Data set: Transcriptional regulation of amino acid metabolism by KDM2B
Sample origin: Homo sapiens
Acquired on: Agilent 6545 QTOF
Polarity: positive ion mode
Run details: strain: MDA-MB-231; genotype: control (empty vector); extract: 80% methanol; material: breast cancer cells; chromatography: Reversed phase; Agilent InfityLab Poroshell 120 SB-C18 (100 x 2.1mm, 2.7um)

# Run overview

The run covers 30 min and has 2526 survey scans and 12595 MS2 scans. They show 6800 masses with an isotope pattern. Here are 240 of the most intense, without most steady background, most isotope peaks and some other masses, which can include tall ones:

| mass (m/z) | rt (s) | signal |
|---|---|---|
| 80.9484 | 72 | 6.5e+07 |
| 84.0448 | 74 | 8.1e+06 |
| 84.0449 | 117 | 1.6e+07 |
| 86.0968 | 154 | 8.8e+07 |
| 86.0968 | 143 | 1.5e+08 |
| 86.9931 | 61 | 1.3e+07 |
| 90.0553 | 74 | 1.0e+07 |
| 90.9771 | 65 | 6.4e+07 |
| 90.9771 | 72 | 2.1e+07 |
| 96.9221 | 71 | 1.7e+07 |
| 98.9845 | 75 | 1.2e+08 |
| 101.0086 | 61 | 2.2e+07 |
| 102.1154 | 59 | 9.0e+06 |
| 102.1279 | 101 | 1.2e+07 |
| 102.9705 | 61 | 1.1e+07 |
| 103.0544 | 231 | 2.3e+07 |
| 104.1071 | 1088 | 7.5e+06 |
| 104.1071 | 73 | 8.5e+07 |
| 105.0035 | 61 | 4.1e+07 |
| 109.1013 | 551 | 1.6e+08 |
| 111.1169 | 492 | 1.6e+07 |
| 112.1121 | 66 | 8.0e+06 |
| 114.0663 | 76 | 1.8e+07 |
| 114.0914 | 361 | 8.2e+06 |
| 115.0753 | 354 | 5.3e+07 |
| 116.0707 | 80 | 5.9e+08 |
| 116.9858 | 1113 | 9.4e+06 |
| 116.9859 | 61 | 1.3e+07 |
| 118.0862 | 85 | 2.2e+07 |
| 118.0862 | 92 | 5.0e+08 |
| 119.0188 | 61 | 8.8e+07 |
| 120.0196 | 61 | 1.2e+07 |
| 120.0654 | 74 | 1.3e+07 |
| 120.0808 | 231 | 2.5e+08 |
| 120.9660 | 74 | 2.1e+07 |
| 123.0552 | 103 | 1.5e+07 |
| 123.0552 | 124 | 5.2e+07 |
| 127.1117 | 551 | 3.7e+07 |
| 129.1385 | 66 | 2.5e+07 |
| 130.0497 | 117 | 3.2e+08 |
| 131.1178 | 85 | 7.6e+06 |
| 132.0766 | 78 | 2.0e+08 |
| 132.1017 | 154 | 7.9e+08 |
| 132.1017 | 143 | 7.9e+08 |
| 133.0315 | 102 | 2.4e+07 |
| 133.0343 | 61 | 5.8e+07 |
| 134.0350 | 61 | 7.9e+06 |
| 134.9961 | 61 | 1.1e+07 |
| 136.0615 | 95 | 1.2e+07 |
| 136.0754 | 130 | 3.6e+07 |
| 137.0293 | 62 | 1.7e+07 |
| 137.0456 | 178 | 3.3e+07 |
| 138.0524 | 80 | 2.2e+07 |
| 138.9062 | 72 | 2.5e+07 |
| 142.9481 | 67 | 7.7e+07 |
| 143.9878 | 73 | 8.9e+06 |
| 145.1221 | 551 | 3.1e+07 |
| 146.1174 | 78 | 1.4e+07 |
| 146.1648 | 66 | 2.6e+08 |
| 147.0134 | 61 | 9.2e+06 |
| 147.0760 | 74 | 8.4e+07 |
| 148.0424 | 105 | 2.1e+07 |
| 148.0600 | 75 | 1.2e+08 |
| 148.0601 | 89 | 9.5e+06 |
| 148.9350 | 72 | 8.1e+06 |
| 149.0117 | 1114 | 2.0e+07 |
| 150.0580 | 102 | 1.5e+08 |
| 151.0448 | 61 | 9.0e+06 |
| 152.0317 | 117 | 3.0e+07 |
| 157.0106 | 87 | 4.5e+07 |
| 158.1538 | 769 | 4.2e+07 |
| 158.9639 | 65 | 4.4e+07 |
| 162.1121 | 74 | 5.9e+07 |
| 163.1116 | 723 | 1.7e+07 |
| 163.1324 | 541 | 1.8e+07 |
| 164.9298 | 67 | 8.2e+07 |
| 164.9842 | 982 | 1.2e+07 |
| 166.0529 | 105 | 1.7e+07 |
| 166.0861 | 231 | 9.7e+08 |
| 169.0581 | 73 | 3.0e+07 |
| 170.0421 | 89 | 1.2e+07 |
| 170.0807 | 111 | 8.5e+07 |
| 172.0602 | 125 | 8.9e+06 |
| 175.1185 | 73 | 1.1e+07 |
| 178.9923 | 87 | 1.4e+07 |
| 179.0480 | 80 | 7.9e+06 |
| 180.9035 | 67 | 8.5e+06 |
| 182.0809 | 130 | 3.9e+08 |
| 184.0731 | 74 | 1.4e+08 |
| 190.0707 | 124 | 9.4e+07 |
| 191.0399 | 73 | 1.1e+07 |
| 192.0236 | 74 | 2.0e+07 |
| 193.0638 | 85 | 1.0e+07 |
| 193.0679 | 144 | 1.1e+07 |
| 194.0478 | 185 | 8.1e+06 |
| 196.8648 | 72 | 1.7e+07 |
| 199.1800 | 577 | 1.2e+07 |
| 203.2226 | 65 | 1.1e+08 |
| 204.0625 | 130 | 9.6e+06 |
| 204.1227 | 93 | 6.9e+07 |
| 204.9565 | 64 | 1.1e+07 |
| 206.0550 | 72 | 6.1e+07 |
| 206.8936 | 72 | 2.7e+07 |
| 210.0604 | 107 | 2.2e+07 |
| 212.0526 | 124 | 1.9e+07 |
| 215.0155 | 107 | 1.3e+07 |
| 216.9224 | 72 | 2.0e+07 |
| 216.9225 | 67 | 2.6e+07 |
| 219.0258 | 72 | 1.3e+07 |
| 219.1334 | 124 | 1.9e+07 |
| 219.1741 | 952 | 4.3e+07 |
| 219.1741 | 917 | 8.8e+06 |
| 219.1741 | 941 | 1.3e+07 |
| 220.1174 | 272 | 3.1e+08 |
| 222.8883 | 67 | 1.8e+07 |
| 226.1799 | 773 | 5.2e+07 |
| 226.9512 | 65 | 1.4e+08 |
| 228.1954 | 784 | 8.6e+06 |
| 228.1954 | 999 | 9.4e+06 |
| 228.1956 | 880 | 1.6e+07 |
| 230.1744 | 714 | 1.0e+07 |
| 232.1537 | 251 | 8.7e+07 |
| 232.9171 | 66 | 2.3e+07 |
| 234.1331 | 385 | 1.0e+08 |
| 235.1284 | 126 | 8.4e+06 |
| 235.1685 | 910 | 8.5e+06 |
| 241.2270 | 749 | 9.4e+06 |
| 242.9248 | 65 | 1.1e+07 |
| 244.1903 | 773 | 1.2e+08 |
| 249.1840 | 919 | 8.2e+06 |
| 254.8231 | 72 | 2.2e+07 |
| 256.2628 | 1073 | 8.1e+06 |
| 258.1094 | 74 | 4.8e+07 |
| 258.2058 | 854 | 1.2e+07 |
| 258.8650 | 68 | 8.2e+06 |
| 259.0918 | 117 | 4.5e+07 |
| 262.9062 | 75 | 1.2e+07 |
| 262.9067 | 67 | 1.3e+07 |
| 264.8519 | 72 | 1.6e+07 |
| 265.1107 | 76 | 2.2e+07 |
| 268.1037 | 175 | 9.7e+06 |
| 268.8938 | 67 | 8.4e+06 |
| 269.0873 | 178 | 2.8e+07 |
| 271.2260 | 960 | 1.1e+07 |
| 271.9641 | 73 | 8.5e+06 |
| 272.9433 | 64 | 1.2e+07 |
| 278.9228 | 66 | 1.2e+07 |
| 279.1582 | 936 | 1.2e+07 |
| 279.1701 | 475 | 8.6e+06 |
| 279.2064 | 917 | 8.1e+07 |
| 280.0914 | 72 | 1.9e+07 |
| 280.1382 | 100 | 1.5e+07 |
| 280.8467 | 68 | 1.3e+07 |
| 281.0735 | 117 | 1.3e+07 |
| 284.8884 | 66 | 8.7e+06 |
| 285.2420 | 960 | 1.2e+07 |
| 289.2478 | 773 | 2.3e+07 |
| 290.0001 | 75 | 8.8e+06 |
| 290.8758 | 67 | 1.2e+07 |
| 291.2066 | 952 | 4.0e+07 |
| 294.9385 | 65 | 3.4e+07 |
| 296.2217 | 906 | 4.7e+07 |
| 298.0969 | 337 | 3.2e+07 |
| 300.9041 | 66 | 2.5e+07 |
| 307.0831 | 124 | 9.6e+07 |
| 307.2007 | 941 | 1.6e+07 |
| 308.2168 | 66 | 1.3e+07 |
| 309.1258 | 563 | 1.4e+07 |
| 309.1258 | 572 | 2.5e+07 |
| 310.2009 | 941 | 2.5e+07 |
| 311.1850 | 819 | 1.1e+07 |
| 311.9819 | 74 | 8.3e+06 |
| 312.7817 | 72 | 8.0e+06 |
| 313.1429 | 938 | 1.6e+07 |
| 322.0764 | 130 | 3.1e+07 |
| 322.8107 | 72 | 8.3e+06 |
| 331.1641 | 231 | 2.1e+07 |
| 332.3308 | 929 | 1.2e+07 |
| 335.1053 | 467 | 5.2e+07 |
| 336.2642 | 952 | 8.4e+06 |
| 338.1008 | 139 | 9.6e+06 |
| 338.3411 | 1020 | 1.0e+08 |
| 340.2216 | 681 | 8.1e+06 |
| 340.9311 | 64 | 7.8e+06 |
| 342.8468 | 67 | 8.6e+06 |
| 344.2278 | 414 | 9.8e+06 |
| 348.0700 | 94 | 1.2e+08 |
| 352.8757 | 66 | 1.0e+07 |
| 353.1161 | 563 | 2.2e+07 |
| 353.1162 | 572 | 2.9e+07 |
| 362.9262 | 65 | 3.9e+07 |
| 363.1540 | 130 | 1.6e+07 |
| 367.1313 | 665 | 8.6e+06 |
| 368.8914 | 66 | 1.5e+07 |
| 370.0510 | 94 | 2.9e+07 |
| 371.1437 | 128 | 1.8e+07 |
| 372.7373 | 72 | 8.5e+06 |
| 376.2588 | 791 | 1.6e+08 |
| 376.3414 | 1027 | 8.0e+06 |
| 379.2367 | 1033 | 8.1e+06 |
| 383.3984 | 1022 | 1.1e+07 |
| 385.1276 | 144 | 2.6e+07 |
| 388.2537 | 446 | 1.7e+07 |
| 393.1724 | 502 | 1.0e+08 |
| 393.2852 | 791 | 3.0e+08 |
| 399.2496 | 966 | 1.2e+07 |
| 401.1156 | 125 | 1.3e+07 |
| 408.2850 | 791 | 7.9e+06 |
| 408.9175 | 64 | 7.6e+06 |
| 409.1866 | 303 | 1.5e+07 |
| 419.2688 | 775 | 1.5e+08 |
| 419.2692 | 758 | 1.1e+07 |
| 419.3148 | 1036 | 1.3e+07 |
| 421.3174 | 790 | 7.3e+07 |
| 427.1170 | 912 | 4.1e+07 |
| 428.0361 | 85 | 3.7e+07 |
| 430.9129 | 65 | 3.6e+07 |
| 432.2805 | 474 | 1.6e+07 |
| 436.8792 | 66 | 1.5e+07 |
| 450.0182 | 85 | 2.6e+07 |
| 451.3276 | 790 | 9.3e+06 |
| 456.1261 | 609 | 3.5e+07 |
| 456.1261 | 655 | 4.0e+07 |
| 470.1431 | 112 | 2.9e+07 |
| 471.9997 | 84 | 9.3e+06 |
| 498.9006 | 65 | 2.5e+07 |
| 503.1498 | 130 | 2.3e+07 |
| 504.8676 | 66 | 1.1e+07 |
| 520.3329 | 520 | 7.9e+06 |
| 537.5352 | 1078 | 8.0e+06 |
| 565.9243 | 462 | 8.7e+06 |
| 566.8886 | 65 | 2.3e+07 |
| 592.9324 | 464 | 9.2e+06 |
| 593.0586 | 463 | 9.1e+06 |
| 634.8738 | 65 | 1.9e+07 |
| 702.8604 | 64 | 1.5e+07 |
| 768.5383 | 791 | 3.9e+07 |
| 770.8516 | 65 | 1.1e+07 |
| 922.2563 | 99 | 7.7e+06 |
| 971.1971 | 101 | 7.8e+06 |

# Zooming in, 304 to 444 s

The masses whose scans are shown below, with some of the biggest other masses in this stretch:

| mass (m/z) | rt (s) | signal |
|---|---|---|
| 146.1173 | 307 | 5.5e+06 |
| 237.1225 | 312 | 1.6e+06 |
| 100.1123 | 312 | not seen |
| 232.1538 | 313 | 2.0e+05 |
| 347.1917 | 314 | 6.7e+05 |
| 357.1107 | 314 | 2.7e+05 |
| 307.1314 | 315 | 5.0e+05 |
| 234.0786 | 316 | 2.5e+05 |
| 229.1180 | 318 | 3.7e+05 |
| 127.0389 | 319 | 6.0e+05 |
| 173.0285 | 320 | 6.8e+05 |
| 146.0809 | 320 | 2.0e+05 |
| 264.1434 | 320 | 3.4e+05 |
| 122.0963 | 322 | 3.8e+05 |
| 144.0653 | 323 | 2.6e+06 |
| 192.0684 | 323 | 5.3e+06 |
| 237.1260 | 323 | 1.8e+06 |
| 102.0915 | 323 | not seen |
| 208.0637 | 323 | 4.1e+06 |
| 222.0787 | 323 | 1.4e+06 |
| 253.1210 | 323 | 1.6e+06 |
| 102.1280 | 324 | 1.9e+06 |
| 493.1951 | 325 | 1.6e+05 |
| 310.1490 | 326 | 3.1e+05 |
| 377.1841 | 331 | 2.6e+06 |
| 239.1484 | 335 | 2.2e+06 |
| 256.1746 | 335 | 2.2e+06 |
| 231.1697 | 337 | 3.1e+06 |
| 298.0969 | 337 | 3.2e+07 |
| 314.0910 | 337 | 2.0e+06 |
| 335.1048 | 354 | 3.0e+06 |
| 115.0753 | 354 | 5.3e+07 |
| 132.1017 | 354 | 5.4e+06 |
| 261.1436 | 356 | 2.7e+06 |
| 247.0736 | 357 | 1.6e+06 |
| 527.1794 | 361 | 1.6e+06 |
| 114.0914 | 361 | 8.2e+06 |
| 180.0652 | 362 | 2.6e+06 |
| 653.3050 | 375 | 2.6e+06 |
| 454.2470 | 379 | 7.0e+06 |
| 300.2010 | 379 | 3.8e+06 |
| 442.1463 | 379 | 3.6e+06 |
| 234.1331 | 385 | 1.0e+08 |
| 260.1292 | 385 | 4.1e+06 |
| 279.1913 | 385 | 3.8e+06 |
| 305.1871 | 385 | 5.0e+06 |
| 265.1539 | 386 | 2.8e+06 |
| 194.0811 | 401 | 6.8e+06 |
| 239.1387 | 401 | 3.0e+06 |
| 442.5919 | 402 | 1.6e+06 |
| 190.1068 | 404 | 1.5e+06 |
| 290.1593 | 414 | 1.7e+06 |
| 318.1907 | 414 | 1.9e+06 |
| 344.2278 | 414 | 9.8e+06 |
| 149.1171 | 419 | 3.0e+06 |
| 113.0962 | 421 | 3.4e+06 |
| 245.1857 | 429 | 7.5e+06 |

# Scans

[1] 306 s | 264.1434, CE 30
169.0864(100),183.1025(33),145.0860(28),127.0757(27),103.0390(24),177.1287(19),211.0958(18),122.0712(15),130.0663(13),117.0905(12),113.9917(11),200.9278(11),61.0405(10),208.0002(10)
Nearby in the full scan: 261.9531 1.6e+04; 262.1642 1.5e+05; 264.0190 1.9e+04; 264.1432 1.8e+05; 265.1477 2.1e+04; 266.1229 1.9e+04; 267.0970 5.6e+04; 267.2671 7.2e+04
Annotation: Likely formula C11H18O6 ([M+NH4]+, ion C11H22NO6+).
Peak assignments: 103.0390 C4H7O3+ (C7H15NO3 lost) | 117.0905 C6H13O2+ (C5H9NO4 lost) | 127.0757 C7H11O2+ (C4H11NO4 lost) | 145.0860 C7H13O3+ (C4H9NO3 lost) | 169.0864 C9H13O3+ | 183.1025 C10H15O3+

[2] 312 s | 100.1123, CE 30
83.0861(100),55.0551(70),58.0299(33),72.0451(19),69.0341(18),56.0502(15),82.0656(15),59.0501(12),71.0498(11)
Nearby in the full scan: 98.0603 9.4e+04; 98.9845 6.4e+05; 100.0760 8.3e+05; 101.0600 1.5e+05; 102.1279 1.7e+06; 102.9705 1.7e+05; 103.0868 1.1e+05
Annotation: Likely formula C6H13N ([M+H]+, ion C6H14N+).
Ranked candidates for C6H13N [M+H]+: 0.27 Cyclohexylamine, NC1CCCCC1 | 0.73 not listed
Peak assignments: 55.0551 C4H7+ (C2H7N lost) | 56.0502 C3H6N+ (C3H8 lost) | 83.0861 C6H11+ (NH3 lost)

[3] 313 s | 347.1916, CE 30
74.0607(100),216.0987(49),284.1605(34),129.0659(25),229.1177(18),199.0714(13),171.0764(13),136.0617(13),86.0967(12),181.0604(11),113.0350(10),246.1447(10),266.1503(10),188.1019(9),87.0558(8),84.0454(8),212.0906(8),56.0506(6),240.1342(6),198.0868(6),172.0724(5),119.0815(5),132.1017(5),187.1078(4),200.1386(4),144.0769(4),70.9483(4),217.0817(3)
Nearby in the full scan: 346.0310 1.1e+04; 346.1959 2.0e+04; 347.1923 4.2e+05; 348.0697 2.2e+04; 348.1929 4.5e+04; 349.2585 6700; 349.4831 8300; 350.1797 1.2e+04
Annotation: Likely formula C14H26N4O6 ([M+H]+, ion C14H27N4O6+). Class: Polypeptides.
Peak assignments: 56.0506 C3H6N+ | 74.0607 C3H8NO+ | 84.0454 C4H6NO+ | 86.0967 C5H12N+ | 87.0558 C3H7N2O+ | 113.0350 C4H5N2O2+ | 119.0815 C4H11N2O2+ | 129.0659 C5H9N2O2+ | 132.1017 C6H14NO2+ | 136.0617 C4H10NO4+ | 144.0769 C5H10N3O2+ | 171.0764 C7H11N2O3+ (C7H16N2O3 lost) | 172.0724 C6H10N3O3+ (C8H17NO3 lost) | 181.0604 C8H9N2O3+ | 187.1078 C8H15N2O3+ (C6H12N2O3 lost) | 199.0714 C8H11N2O4+ (C6H16N2O2 lost) | 216.0987 C8H14N3O4+ (C6H13NO2 lost) | 240.1342 C11H18N3O3+ (C3H9NO3 lost) | 246.1447 C10H20N3O4+ (C4H7NO2 lost) | 266.1503 C13H20N3O3+ | 284.1605 C13H22N3O4+ (CH5NO2 lost)

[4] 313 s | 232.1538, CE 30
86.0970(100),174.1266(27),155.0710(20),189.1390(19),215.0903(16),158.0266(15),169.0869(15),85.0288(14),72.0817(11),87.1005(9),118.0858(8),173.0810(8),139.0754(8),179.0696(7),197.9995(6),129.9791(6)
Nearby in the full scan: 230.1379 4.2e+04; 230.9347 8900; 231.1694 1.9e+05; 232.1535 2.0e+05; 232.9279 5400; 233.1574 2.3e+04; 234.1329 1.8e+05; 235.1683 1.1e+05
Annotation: Ion formula C11H22NO4+; adduct and structure open. Class: Carboxylic acids and derivatives.
Peak assignments: 72.0817 C4H10N+ (C7H12O4 lost) | 85.0288 C4H5O2+ (C7H17NO2 lost) | 86.0970 C5H12N+ (C6H10O4 lost) | 118.0858 C5H12NO2+ (C6H10O2 lost) | 139.0754 C8H11O2+ | 155.0710 C8H11O3+ | 169.0869 C9H13O3+ | 173.0810 C8H13O4+ (C3H9N lost)

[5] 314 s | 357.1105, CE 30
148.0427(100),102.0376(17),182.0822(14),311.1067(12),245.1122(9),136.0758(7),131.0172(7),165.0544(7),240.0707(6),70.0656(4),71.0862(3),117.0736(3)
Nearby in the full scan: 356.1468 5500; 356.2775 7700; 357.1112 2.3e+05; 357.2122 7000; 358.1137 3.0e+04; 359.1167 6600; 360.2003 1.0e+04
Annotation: Likely formula C15H20N2O6S ([M+H]+, ion C15H21N2O6S+). Class: Carboxylic acids and derivatives.
Peak assignments: 70.0656 C4H8N+ | 102.0376 C4H8NS+ | 131.0172 C5H7O2S+ | 136.0758 C8H10NO+ | 148.0427 C5H10NO2S+ | 165.0544 C9H9O3+ (C6H12N2O3S lost) | 182.0822 C9H12NO3+ (C6H9NO3S lost) | 245.1122 C14H17N2S+ (CH4O6 lost) | 311.1067 C14H19N2O4S+ (CH2O2 lost)

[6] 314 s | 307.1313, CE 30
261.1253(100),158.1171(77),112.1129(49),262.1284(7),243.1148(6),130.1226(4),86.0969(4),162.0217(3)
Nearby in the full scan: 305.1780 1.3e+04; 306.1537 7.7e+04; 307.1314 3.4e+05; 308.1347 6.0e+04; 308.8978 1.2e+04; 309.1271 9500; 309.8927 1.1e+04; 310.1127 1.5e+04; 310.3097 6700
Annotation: Likely formula C12H22N2O5S ([M+H]+, ion C12H23N2O5S+). Class: Carboxylic acids and derivatives.
Ranked candidates for C12H22N2O5S [M+H]+: 0.15 CCC(C)C(NC(C)C(=O)NC(CS)C(=O)O)C(=O)O (in silico) | 0.85 not listed
Peak assignments: 112.1129 C7H14N+ (C5H9NO5S lost) | 158.1171 C8H16NO2+ (C4H7NO3S lost)

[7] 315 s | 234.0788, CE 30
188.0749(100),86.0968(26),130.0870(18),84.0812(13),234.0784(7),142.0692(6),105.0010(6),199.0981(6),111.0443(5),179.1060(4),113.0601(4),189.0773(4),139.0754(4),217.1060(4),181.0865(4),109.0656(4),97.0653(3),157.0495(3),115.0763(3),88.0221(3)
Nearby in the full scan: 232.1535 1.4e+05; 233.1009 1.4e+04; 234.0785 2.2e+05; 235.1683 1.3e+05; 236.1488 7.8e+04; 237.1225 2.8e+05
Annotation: Likely formula C9H15NO4S ([M+H]+, ion C9H16NO4S+). Class: Carboxylic acids and derivatives.
Ranked candidates for C9H15NO4S [M+H]+: 0.15 CC(C)CC1(C(=O)O)NC(C(=O)O)CS1 (in silico) | 0.85 not listed
Peak assignments: 84.0812 C5H10N+ (C4H6O4S lost) | 86.0968 C5H12N+ (C4H4O4S lost) | 105.0010 C3H5O2S+ (C6H11NO2 lost) | 111.0443 C6H7O2+ (C3H9NO2S lost) | 113.0601 C6H9O2+ (C3H7NO2S lost) | 130.0870 C6H12NO2+ (C3H4O2S lost) | 142.0692 C7H12NS+ (C2H4O4 lost) | 188.0749 C8H14NO2S+ (CH2O2 lost) | 234.0784 precursor

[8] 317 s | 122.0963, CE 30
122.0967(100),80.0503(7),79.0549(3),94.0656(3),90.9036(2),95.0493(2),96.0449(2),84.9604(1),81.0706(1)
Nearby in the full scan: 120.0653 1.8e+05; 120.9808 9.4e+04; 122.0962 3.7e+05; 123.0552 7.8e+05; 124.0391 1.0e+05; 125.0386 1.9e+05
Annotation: Ion formula C8H12N+; adduct and structure open.
Ranked candidates for C8H11N [M+H]+: 0.44 2,4,6-Trimethylpyridine, Cc1cc(C)nc(C)c1 | 0.56 not listed
Peak assignments: 79.0549 C6H7+ (C2H5N lost) | 80.0503 C5H6N+ (C3H6 lost) | 81.0706 C6H9+ (C2H3N lost) | 94.0656 C6H8N+ (C2H4 lost) | 122.0967 precursor

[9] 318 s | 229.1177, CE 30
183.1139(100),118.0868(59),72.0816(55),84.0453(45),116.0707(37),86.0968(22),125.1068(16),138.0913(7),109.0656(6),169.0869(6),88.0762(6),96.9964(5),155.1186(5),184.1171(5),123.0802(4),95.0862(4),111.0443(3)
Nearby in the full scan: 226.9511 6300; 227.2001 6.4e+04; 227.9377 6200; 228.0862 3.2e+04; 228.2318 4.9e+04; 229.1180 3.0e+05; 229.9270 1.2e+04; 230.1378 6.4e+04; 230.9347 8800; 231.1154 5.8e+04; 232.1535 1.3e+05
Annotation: Ion formula C10H17N2O4+; adduct and structure open. Class: Carboxylic acids and derivatives.
Ranked candidates for C10H16N2O4 [M+H]+: 0.29 Pyroglutamylvaline, CC(C)C(NC(=O)C1CCC(=O)N1)C(=O)O | 0.07 3-(3,6-dioxo-5-propan-2-ylpiperazin-2-yl)propanoic acid, CC(C)C1NC(=O)C(CCC(=O)O)NC1=O | 0.64 not listed
Peak assignments: 72.0816 C4H10N+ (C6H7NO4 lost) | 84.0453 C4H6NO+ (C6H11NO3 lost) | 86.0968 C5H12N+ (C5H5NO4 lost) | 88.0762 C4H10NO+ (C6H7NO3 lost) | 109.0656 C7H9O+ (C3H8N2O3 lost) | 116.0707 C5H10NO2+ (C5H7NO2 lost) | 118.0868 C5H12NO2+ (C5H5NO2 lost) | 125.1068 C7H13N2+ (C3H4O4 lost) | 138.0913 C8H12NO+ (C2H5NO3 lost) | 155.1186 C8H15N2O+ (C2H2O3 lost) | 169.0869 C9H13O3+ (CH4N2O lost) | 183.1139 C9H15N2O2+ (CH2O2 lost)

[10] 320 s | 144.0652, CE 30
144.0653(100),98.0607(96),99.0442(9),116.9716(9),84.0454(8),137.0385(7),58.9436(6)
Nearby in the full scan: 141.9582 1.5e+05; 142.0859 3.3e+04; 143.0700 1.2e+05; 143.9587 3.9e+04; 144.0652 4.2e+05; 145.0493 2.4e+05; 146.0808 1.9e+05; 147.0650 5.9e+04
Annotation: Ion formula C6H10NO3+; adduct and structure open. Class: Carboxylic acids and derivatives. May be an in-source fragment.
Peak assignments: 84.0454 C4H6NO+ (C2H4O2 lost) | 98.0607 C5H8NO+ (CH2O2 lost) | 99.0442 C5H7O2+ (CH3NO lost) | 144.0653 precursor

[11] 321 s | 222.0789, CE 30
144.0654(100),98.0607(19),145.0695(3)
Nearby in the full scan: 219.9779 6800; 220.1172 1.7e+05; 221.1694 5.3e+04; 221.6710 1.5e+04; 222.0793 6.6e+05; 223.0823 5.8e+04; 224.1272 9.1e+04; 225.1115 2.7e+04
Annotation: Ion formula C8H16NO4S+; adduct and structure open. Class: Carboxylic acids and derivatives.
Peak assignments: 98.0607 C5H8NO+ (C3H8O3S lost) | 144.0654 C6H10NO3+ (C2H6OS lost)

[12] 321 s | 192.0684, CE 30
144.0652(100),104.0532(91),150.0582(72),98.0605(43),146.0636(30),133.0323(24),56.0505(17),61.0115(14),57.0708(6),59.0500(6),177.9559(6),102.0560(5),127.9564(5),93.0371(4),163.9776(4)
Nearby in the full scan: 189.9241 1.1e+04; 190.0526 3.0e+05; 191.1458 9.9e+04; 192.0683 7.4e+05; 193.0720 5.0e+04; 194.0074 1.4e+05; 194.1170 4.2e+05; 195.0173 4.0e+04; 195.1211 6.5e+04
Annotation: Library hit: N-acetyl-dl-methionine; C7H13NO3S; [M+H]+; CSCCC(NC(C)=O)C(=O)O. Could also be CCCC(=O)NC(CS)C(=O)O.
Peak assignments: 56.0505 C3H6N+ (C4H8O3S lost) | 61.0115 C2H5S+ (C5H9NO3 lost) | 98.0605 C5H8NO+ (C2H6O2S lost) | 102.0560 C4H8NO2+ (C3H6OS lost) | 104.0532 C4H10NS+ (C3H4O3 lost) | 133.0323 C5H9O2S+ (C2H5NO lost) | 144.0652 C6H10NO3+ (CH4S lost) | 146.0636 C6H12NOS+ (CH2O2 lost) | 150.0582 C5H12NO2S+ (C2H2O lost)

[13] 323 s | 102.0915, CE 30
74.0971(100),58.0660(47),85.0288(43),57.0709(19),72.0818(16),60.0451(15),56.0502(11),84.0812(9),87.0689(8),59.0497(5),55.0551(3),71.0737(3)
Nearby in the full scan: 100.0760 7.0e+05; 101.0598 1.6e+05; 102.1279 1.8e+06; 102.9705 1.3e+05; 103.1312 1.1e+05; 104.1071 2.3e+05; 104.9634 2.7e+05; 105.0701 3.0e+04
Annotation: Ion formula C5H12NO+; adduct and structure open.
Peak assignments: 56.0502 C3H6N+ (C2H6O lost) | 57.0709 C4H9+ (CH3NO lost) | 58.0660 C3H8N+ (C2H4O lost) | 59.0497 C3H7O+ (C2H5N lost) | 60.0451 C2H6NO+ (C3H6 lost) | 72.0818 C4H10N+ (CH2O lost) | 74.0971 C4H12N+ (CO lost) | 84.0812 C5H10N+ (H2O lost)

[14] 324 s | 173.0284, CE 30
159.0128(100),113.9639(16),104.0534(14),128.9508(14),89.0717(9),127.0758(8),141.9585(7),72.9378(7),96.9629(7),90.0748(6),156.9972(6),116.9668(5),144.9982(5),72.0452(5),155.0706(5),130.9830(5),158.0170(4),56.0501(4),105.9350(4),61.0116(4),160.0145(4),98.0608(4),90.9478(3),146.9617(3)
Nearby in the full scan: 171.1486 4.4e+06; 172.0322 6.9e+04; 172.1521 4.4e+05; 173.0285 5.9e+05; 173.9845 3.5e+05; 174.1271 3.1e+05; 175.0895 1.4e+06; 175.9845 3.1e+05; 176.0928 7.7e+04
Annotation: Reads as inorganic or metal-containing ion.

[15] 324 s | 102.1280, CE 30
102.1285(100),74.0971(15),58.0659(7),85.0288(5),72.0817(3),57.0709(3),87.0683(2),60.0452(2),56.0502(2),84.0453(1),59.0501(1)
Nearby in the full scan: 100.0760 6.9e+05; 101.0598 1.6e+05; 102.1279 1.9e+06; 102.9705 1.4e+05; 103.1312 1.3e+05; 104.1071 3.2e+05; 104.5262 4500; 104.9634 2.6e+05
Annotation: Likely formula C6H15N ([M+H]+, ion C6H16N+). Class: Organonitrogen compounds.
Ranked candidates for C6H15N [M+H]+: 0.51 Triethylamine, CCN(CC)CC | 0.05 hexylamine, CCCCCCN | 0.44 not listed
Peak assignments: 57.0709 C4H9+ (C2H7N lost) | 58.0659 C3H8N+ (C3H8 lost) | 72.0817 C4H10N+ (C2H6 lost) | 74.0971 C4H12N+ (C2H4 lost) | 102.1285 precursor

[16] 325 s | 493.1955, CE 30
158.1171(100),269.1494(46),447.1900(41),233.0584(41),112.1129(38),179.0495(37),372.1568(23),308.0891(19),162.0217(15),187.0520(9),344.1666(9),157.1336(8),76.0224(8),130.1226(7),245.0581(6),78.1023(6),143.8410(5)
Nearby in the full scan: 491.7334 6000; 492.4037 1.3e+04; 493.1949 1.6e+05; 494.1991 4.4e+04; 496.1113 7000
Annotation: Best ion formula, uncertain: C19H33N4O9S+.
Peak assignments: 76.0224 C2H6NS+ | 112.1129 C7H14N+ | 130.1226 C7H16NO+ | 157.1336 C8H17N2O+ | 344.1666 C11H26N3O9+ (C8H7NS lost)

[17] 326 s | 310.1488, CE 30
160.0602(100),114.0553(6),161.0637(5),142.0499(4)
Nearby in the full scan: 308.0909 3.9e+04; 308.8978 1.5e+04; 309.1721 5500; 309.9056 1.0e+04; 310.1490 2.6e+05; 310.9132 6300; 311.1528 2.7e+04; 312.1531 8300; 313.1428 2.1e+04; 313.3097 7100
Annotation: Likely formula C12H23NO8 ([M+H]+, ion C12H24NO8+). Class: Carboxylic acids and derivatives.
Ranked candidates for C12H23NO8 [M+H]+: 0.22 O=C(O)COCC(=O)NCCOCCOCCOCCO | 0.78 not listed
Peak assignments: 114.0553 C5H8NO2+ (C7H16O6 lost) | 160.0602 C6H10NO4+ (C6H14O4 lost)

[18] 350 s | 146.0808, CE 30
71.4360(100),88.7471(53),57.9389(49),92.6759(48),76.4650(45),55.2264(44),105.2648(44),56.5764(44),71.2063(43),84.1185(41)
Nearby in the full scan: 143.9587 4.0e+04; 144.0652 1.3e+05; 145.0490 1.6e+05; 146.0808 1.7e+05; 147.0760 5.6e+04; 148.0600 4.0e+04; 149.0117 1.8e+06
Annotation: Best ion formula, uncertain: C6H12NO3+. This scan alone may not settle the call. Some main peaks are unassigned, so the spectrum may be mixed.

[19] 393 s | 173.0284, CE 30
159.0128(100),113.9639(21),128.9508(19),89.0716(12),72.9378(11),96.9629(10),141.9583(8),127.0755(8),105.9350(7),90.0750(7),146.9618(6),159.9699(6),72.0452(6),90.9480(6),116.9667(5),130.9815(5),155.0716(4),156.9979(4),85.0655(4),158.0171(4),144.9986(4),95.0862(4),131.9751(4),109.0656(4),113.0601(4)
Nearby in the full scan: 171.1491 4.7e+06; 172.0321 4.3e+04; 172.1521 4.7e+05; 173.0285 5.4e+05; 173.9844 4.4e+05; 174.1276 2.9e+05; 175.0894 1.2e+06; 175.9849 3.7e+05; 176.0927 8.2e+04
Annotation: Reads as inorganic or metal-containing ion.

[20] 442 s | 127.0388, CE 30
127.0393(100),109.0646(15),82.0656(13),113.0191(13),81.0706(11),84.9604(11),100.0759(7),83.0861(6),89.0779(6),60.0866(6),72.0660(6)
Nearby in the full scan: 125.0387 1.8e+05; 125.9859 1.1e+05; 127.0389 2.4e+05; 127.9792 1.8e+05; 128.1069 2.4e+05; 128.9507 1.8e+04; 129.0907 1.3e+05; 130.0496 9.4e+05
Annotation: Best ion formula, uncertain: C6H7O3+. This scan alone may not settle the call.

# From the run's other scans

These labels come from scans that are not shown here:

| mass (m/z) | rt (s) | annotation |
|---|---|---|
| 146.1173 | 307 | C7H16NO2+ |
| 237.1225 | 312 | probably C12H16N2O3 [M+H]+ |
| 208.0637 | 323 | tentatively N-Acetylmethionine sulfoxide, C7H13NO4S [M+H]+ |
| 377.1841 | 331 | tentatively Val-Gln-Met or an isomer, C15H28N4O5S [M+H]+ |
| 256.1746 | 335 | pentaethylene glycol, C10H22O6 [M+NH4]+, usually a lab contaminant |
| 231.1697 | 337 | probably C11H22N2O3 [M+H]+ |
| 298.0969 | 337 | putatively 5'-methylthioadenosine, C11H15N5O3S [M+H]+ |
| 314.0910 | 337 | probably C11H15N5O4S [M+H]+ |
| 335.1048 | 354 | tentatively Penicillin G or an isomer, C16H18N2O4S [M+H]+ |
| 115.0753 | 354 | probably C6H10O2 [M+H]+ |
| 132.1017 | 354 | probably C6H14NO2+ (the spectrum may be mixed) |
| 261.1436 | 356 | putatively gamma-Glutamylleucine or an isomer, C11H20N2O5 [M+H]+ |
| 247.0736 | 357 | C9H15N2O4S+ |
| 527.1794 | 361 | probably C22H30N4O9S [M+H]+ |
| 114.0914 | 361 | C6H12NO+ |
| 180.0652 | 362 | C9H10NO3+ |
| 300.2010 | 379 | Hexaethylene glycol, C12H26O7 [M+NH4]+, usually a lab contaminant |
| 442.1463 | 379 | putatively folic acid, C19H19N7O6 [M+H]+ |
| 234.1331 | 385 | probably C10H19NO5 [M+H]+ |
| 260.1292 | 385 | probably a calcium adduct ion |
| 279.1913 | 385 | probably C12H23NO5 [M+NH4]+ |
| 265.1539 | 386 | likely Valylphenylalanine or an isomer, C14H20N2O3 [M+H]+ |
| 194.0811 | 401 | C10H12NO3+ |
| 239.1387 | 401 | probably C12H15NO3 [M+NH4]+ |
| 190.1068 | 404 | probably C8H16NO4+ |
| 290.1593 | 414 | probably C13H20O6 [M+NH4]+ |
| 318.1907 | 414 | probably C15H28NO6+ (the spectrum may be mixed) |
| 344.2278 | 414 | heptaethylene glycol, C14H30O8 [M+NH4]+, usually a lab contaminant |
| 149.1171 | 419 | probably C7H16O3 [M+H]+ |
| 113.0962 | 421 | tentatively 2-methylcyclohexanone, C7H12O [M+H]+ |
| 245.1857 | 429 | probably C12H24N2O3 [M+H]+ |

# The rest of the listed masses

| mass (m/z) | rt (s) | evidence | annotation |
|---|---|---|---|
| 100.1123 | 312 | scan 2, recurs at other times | probably C6H13N [M+H]+ (not in the survey scan, so doubtful) (perhaps background, or a peak's tail) |
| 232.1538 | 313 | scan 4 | C11H22NO4+ |
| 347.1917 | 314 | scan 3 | probably C14H26N4O6 [M+H]+ |
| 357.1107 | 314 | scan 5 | probably C15H20N2O6S [M+H]+ |
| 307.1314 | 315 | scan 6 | probably C12H22N2O5S [M+H]+ |
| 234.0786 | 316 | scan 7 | probably C9H15NO4S [M+H]+ |
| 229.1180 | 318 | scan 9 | C10H17N2O4+ |
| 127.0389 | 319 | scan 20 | tentatively C6H7O3+ |
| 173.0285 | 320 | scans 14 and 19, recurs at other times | probably an inorganic or metal-containing ion (perhaps background, or a peak's tail) |
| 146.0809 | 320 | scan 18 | tentatively C6H12NO3+ (the spectrum may be mixed) |
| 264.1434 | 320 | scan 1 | probably C11H18O6 [M+NH4]+ |
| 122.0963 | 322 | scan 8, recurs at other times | C8H12N+ (perhaps background, or a peak's tail) |
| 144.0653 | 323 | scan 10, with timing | C6H10NO3+, probably an in-source fragment of the molecule that gives 192.0684 (putatively N-acetyl-dl-methionine or an isomer) |
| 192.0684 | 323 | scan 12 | putatively N-acetyl-dl-methionine or an isomer, C7H13NO3S [M+H]+ |
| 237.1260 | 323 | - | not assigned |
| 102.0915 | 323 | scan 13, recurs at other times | C5H12NO+ (not in the survey scan, so doubtful) (perhaps background, or a peak's tail) |
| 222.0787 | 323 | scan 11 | C8H16NO4S+ |
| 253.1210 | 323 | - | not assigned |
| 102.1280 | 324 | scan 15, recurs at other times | probably C6H15N [M+H]+ (perhaps background, or a peak's tail) |
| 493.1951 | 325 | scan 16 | tentatively C19H33N4O9S+ |
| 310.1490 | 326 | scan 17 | probably C12H23NO8 [M+H]+ |
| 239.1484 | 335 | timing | probably [M+H]+ of the molecule that gives 256.1746 (pentaethylene glycol), usually a lab contaminant |
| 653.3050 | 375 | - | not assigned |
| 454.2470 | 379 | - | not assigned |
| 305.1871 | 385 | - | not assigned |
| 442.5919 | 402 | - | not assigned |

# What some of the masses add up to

- At 323 s, 2 masses probably come from one molecule, putatively N-acetyl-dl-methionine or an isomer (C7H13NO3S): 192.0684 [M+H]+ and 144.0653 fragment.
- At 335 s, 2 masses probably come from one molecule, pentaethylene glycol (C10H22O6), usually a lab contaminant: 256.1746 [M+NH4]+ and 239.1484 [M+H]+.